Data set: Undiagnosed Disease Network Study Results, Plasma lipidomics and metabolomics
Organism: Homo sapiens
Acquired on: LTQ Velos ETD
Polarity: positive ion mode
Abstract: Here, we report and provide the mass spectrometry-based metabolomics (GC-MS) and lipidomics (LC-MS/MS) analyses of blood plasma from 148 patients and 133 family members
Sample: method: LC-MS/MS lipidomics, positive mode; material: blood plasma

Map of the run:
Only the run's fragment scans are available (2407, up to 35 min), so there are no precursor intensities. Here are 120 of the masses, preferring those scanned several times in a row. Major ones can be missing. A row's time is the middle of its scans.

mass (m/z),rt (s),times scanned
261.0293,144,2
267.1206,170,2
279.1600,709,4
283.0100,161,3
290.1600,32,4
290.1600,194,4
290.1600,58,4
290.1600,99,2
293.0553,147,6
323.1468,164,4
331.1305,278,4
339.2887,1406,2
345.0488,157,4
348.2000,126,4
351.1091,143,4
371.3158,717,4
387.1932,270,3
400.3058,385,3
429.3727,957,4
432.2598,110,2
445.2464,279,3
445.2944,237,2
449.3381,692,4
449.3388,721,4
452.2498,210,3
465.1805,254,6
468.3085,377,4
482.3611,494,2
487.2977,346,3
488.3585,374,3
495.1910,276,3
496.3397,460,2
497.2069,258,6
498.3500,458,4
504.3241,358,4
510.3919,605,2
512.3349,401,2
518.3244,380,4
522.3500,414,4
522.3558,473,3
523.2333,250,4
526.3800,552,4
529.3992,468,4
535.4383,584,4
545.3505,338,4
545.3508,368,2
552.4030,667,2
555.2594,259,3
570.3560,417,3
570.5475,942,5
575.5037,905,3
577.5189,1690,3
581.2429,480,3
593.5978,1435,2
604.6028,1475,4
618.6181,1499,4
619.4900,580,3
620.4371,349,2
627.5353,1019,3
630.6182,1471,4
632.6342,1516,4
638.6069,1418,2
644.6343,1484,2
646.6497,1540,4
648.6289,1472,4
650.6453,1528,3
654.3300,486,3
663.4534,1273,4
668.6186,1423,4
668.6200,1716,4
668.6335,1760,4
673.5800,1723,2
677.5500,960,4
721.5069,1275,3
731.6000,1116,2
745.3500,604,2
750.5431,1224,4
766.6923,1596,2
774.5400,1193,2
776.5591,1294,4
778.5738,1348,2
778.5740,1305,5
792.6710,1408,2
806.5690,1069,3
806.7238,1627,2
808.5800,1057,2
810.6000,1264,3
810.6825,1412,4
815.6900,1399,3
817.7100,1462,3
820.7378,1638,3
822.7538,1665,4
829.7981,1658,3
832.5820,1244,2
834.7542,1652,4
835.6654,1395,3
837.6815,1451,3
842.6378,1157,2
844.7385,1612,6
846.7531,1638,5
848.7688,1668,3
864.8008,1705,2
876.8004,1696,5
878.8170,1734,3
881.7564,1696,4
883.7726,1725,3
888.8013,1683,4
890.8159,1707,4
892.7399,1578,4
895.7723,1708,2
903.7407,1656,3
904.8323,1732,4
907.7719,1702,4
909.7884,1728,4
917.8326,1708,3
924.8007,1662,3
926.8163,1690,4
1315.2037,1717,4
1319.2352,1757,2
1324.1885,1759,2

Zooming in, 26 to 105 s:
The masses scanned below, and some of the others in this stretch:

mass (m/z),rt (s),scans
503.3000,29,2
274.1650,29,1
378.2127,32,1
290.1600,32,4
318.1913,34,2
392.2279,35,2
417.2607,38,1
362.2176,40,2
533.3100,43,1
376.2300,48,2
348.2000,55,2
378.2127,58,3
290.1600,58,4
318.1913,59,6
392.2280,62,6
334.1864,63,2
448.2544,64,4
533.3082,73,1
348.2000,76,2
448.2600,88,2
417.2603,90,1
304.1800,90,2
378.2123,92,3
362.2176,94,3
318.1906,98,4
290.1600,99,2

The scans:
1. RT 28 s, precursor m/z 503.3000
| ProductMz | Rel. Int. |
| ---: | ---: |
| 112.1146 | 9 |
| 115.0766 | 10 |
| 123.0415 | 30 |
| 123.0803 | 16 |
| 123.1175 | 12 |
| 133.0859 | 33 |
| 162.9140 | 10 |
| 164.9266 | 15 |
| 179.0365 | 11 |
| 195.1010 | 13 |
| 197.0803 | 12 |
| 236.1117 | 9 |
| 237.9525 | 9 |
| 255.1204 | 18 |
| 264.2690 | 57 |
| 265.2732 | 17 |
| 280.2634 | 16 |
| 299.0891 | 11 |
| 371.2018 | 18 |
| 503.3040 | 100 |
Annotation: Tentative composition C29H43O7+. This scan alone may not settle the call.

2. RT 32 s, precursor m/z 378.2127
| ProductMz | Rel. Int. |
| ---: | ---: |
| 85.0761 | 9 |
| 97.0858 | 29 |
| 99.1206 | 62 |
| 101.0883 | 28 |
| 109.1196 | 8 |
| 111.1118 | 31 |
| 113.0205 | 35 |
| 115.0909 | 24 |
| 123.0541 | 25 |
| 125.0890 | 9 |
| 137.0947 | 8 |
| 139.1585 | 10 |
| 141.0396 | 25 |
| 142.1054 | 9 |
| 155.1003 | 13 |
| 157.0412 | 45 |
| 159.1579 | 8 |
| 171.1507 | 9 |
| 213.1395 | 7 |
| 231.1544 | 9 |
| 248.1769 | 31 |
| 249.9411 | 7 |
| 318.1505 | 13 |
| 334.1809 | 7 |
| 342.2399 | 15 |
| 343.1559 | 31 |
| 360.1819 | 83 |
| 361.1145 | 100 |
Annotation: Tentative composition C17H32NO8+. This scan alone may not settle the call. Much of the strong signal is not assigned to this ion.

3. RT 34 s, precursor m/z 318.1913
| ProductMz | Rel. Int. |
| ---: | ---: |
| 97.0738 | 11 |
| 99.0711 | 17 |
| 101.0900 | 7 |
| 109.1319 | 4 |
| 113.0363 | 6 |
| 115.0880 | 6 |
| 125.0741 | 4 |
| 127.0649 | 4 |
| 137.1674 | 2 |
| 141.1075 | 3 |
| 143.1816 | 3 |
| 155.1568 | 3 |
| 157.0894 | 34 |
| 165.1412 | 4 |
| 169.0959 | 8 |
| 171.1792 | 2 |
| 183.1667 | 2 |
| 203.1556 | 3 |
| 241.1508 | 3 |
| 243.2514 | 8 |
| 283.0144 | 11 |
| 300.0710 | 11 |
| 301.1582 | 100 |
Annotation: Tentative composition C15H28NO6+. This scan alone may not settle the call. Much of the strong signal is not assigned to this ion.

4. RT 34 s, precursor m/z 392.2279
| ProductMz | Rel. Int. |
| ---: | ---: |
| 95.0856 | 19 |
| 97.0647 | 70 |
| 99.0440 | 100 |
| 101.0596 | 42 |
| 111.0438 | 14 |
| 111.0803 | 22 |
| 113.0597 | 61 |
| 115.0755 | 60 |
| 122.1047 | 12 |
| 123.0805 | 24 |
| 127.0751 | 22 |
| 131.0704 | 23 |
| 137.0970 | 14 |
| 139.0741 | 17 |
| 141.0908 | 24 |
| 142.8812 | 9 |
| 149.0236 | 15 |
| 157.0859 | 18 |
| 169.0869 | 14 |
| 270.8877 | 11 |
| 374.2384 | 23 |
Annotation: Tentative composition C18H34NO8+. (p = 0.64).
Peak assignments:
169.0869 = C9H13O3+
157.0859 = C8H13O3+
149.0236 = C8H5O3+
141.0908 = C8H13O2+
137.0970 = C9H13O+
131.0704 = C6H11O3+
127.0751 = C7H11O2+
123.0805 = C8H11O+
115.0755 = C6H11O2+
113.0597 = C6H9O2+
111.0803 = C7H11O+
111.0438 = C6H7O2+
101.0596 = C5H9O2+
99.0440 = C5H7O2+
97.0647 = C6H9O+
95.0856 = C7H11+

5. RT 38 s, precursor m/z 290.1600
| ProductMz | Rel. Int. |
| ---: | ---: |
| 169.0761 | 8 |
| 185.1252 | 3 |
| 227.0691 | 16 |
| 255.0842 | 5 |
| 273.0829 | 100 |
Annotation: Composition C13H24NO6+; not identified further. This scan alone may not settle the call. Much of the strong signal is not assigned to this ion.

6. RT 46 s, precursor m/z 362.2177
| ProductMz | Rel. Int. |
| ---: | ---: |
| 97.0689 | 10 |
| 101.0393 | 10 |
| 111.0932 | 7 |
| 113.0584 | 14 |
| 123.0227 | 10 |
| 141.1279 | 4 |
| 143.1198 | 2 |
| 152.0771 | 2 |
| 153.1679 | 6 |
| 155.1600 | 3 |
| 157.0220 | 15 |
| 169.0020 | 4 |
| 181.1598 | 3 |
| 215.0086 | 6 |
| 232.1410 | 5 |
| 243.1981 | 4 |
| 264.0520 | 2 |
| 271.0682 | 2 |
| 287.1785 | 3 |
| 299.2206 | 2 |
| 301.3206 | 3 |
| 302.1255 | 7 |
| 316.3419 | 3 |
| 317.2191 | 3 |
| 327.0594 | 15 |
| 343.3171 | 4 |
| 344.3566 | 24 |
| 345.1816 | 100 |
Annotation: Composition C17H32NO7+; not identified further. This scan alone may not settle the call.

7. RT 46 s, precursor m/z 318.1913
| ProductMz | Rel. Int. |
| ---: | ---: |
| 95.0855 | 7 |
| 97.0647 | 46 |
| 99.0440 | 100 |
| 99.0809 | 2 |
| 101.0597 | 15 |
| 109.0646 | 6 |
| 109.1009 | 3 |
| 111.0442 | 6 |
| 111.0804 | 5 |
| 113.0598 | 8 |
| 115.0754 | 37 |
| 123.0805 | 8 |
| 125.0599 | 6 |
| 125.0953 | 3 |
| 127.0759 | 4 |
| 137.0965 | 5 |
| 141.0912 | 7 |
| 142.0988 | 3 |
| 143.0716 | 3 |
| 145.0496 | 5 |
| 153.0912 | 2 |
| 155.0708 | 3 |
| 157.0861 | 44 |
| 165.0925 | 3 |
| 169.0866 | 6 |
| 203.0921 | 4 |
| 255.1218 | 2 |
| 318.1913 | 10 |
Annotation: Ion C15H28NO6+, likely [M+NH4]+ of C15H24O6; structure open. (p = 0.88).
Possible structures for C15H24O6 [M+NH4]+ (probability):
CC=COC1C(C2COC(C)(C)O2)OC2OC(C)(C)OC21, p=11%
something else, p=89%
Peak assignments:
318.1913 = C15H28NO6+ (precursor)
169.0866 = C9H13O3+
157.0861 = C8H13O3+
145.0496 = C6H9O4+
141.0912 = C8H13O2+
137.0965 = C9H13O+
127.0759 = C7H11O2+
125.0599 = C7H9O2+
123.0805 = C8H11O+
115.0754 = C6H11O2+
113.0598 = C6H9O2+
111.0804 = C7H11O+
111.0442 = C6H7O2+
109.0646 = C7H9O+
101.0597 = C5H9O2+
99.0440 = C5H7O2+
97.0647 = C6H9O+
95.0855 = C7H11+

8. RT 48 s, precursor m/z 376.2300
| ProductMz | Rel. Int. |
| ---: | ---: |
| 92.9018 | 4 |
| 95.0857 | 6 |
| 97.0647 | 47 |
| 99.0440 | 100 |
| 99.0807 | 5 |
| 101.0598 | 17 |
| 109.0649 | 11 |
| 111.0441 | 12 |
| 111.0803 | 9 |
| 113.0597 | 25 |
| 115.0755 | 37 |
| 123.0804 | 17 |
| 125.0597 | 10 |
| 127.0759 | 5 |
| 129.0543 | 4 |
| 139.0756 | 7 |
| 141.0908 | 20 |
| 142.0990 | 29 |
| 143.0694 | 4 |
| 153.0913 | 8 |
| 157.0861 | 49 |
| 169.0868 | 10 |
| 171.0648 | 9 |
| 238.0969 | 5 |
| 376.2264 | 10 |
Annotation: Ranked ion formulas (unconfirmed): C16H35NNaO7+ 0.76. The first would be C16H35NO7 as [M+Na]+. Assuming C16H35NNaO7+: assigned product ions: 171.0648 C8H11O4+, 169.0868 C9H13O3+, 157.0861 C8H13O3+, 153.0913 C9H13O2+, 143.0694 C7H11O3+, 141.0908 C8H13O2+, 139.0756 C8H11O2+, 129.0543 C6H9O3+, 127.0759 C7H11O2+, 125.0597 C7H9O2+, 123.0804 C8H11O+, 115.0755 C6H11O2+, 113.0597 C6H9O2+, 111.0803 C7H11O+, 111.0441 C6H7O2+, 109.0649 C7H9O+, 101.0598 C5H9O2+, 99.0807 C6H11O+, 99.0440 C5H7O2+, 97.0647 C6H9O+, 95.0857 C7H11+. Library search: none.

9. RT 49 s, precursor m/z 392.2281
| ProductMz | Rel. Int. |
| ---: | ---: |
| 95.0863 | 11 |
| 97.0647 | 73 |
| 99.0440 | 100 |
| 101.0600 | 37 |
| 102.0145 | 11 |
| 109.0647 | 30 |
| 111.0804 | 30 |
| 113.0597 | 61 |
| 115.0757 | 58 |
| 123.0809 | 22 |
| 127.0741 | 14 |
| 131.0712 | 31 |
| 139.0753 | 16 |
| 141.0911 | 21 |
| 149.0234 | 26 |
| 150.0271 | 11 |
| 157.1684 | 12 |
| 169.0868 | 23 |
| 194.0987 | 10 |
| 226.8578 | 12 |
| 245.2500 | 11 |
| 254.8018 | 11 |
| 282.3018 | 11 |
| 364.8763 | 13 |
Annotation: Tentative composition C18H34NO8+. (p = 0.64).
Peak assignments:
169.0868 = C9H13O3+
149.0234 = C8H5O3+
141.0911 = C8H13O2+
139.0753 = C8H11O2+
131.0712 = C6H11O3+
123.0809 = C8H11O+
115.0757 = C6H11O2+
113.0597 = C6H9O2+
111.0804 = C7H11O+
109.0647 = C7H9O+
101.0600 = C5H9O2+
99.0440 = C5H7O2+
97.0647 = C6H9O+
95.0863 = C7H11+

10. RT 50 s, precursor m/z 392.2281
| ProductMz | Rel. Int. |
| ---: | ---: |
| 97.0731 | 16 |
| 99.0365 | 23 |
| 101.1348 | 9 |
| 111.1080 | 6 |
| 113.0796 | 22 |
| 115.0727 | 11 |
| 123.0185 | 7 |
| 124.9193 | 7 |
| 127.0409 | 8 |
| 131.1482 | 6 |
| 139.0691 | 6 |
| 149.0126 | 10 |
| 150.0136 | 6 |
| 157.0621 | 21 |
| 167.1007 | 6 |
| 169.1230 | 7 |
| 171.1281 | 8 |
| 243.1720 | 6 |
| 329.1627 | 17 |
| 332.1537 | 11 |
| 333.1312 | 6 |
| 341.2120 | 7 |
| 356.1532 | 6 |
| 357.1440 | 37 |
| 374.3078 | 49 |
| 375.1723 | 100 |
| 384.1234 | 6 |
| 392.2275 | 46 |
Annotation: Small ions: 169.1230 C10H17O2+, 123.0185 C5H3N2O2+. Formula: undetermined. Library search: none.

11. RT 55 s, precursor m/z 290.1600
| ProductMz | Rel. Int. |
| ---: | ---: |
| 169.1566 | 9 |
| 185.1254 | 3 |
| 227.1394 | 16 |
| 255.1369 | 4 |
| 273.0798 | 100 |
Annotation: Composition C13H24NO6+; not identified further. This scan alone may not settle the call. Much of the strong signal is not assigned to this ion.

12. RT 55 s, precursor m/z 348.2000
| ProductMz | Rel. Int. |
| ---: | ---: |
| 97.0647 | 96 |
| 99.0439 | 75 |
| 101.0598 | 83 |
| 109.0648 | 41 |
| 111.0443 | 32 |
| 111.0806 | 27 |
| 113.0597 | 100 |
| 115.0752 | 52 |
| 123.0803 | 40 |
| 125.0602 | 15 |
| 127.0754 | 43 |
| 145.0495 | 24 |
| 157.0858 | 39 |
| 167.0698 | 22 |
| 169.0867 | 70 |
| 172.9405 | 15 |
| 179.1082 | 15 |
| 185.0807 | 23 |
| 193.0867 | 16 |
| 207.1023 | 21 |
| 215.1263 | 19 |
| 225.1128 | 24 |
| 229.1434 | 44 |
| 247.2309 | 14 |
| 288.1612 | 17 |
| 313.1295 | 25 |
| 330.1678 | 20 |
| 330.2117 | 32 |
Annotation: Ion C16H30NO7+, likely [M+NH4]+ of C16H26O7; structure open. (p = 0.78).
Peak assignments:
330.1678 = C16H26O7+•
229.1434 = C12H21O4+
185.0807 = C9H13O4+
169.0867 = C9H13O3+
167.0698 = C9H11O3+
157.0858 = C8H13O3+
145.0495 = C6H9O4+
127.0754 = C7H11O2+
125.0602 = C7H9O2+
123.0803 = C8H11O+
115.0752 = C6H11O2+
113.0597 = C6H9O2+
111.0806 = C7H11O+
111.0443 = C6H7O2+
109.0648 = C7H9O+
101.0598 = C5H9O2+
99.0439 = C5H7O2+
97.0647 = C6H9O+

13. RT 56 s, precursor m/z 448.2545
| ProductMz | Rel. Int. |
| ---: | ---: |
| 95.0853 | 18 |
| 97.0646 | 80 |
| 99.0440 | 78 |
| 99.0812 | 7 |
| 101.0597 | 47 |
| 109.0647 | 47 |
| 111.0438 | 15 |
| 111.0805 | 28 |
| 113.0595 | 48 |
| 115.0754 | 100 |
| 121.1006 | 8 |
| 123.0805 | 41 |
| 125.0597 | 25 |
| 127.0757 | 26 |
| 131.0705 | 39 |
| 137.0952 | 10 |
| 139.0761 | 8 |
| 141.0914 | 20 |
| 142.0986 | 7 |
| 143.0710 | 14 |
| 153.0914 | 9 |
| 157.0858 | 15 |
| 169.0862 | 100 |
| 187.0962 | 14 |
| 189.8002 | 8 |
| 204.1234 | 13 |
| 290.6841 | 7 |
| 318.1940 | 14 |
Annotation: Tentative composition C21H38NO9+. (p = 0.59).
Peak assignments:
204.1234 = C9H18NO4+
187.0962 = C9H15O4+
169.0862 = C9H13O3+
157.0858 = C8H13O3+
153.0914 = C9H13O2+
143.0710 = C7H11O3+
141.0914 = C8H13O2+
139.0761 = C8H11O2+
131.0705 = C6H11O3+
127.0757 = C7H11O2+
125.0597 = C7H9O2+
123.0805 = C8H11O+
121.1006 = C9H13+
115.0754 = C6H11O2+
113.0595 = C6H9O2+
111.0805 = C7H11O+
111.0438 = C6H7O2+
109.0647 = C7H9O+
101.0597 = C5H9O2+
99.0812 = C6H11O+
99.0440 = C5H7O2+
97.0646 = C6H9O+
95.0853 = C7H11+

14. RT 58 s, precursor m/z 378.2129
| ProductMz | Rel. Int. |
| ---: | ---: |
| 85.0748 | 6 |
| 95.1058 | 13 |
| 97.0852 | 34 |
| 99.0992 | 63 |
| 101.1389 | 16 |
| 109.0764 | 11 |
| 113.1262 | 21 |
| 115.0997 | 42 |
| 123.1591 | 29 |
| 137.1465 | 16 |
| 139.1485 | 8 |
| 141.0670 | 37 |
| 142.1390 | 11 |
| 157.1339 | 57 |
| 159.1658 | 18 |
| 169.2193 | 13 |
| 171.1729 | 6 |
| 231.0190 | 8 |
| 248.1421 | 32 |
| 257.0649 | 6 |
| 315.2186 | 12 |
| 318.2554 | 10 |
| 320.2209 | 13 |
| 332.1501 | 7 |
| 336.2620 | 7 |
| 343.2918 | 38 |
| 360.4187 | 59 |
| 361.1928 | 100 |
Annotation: Tentative composition C17H32NO8+. This scan alone may not settle the call. Much of the strong signal is not assigned to this ion.

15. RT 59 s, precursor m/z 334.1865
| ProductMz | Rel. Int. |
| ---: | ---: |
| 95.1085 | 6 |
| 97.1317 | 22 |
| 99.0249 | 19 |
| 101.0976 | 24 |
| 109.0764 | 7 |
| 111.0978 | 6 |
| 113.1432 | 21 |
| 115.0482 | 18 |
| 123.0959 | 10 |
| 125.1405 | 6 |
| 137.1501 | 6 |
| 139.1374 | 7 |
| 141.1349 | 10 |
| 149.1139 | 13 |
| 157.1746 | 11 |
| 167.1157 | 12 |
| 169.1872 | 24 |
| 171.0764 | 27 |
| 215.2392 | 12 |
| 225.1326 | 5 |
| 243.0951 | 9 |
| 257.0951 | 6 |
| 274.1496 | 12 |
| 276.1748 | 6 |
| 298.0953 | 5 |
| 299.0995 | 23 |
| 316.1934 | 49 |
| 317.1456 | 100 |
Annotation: Small ions: 171.0764 C7H11N2O3+, 109.0764 C6H9N2+. Formula: undetermined. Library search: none.

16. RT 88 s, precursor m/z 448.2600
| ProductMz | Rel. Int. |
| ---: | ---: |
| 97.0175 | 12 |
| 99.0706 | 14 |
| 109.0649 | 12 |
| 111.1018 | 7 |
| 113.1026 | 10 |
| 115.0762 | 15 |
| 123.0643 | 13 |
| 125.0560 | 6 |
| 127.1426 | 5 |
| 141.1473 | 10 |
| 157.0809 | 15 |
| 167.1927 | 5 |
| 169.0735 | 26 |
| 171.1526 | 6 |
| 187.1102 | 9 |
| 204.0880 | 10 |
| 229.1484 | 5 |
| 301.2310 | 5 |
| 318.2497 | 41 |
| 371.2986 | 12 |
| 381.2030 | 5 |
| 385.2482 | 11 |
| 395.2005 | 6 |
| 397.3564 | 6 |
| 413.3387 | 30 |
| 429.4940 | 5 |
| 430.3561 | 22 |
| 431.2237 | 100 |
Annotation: Small ions: 115.0762 C6H11O2+, 109.0649 C7H9O+. Formula: undetermined. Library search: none.

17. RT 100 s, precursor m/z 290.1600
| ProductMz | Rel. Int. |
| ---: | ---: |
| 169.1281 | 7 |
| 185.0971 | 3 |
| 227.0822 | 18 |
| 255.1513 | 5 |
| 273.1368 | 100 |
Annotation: Tentative composition C13H24NO6+. This scan alone may not settle the call.

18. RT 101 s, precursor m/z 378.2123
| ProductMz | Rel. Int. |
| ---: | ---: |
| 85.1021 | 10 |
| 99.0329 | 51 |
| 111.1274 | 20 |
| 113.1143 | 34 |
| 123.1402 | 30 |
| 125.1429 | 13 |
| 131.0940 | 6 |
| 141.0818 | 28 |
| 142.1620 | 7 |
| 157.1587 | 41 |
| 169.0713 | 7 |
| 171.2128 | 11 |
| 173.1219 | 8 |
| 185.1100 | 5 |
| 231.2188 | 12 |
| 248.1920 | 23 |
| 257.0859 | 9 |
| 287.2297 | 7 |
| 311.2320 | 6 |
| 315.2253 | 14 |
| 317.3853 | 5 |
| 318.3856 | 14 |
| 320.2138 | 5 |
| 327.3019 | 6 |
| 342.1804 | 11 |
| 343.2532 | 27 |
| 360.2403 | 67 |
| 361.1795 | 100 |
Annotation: Tentative composition C17H32NO8+. This scan alone may not settle the call. Much of the strong signal is not assigned to this ion.

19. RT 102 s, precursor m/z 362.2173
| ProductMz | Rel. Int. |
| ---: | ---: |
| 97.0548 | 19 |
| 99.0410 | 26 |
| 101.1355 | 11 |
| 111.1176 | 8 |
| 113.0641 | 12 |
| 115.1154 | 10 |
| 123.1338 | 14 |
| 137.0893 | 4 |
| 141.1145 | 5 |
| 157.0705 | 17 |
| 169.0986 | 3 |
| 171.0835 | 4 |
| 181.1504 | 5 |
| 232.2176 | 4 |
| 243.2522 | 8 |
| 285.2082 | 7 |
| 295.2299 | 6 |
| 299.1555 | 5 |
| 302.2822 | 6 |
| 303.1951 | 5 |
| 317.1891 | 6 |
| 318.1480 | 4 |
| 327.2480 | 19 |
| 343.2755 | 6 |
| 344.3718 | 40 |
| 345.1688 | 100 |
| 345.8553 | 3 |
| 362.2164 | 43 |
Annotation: Composition C17H32NO7+; not identified further. This scan alone may not settle the call. Much of the strong signal is not assigned to this ion.

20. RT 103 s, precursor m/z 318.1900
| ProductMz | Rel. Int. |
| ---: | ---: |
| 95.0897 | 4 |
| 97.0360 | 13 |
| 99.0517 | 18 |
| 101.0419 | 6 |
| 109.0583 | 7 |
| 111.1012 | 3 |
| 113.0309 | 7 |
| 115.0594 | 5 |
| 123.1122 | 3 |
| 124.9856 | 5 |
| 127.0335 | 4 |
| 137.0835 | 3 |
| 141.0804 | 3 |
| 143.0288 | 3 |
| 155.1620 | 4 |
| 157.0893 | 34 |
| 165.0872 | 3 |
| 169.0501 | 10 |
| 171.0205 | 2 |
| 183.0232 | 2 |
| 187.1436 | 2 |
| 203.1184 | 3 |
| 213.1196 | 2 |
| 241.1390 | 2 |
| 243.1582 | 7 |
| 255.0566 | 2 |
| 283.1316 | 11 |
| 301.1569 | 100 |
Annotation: Composition C15H28NO6+; not identified further. This scan alone may not settle the call. Much of the strong signal is not assigned to this ion.

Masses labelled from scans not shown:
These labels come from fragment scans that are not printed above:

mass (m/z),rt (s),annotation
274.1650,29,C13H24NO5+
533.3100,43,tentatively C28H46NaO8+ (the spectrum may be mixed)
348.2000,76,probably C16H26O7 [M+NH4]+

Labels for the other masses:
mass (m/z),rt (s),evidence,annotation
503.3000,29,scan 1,tentatively C29H43O7+
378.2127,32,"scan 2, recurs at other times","tentatively C17H32NO8+ (the spectrum may be mixed) (perhaps background, or a peak's tail)"
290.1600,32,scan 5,probably C13H24NO6+ (the spectrum may be mixed)
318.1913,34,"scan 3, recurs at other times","tentatively C15H28NO6+ (the spectrum may be mixed) (perhaps background, or a peak's tail)"
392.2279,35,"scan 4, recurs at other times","tentatively C18H34NO8+ (perhaps background, or a peak's tail)"
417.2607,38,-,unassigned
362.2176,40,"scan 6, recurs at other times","probably C17H32NO7+ (perhaps background, or a peak's tail)"
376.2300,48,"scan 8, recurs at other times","unassigned (perhaps background, or a peak's tail)"
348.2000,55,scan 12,probably C16H26O7 [M+NH4]+
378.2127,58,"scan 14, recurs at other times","tentatively C17H32NO8+ (the spectrum may be mixed) (perhaps background, or a peak's tail)"
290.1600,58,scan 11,probably C13H24NO6+ (the spectrum may be mixed)
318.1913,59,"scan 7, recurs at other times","probably C15H24O6 [M+NH4]+ (perhaps background, or a peak's tail)"
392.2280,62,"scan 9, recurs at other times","tentatively C18H34NO8+ (perhaps background, or a peak's tail)"
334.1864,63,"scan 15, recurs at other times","unassigned (perhaps background, or a peak's tail)"
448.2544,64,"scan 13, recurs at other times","tentatively C21H38NO9+ (perhaps background, or a peak's tail)"
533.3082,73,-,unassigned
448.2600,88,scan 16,unassigned
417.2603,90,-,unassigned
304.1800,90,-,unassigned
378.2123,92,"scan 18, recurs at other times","tentatively C17H32NO8+ (the spectrum may be mixed) (perhaps background, or a peak's tail)"
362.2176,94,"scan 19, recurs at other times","probably C17H32NO7+ (the spectrum may be mixed) (perhaps background, or a peak's tail)"
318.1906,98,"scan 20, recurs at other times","probably C15H28NO6+ (the spectrum may be mixed) (perhaps background, or a peak's tail)"
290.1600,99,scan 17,tentatively C13H24NO6+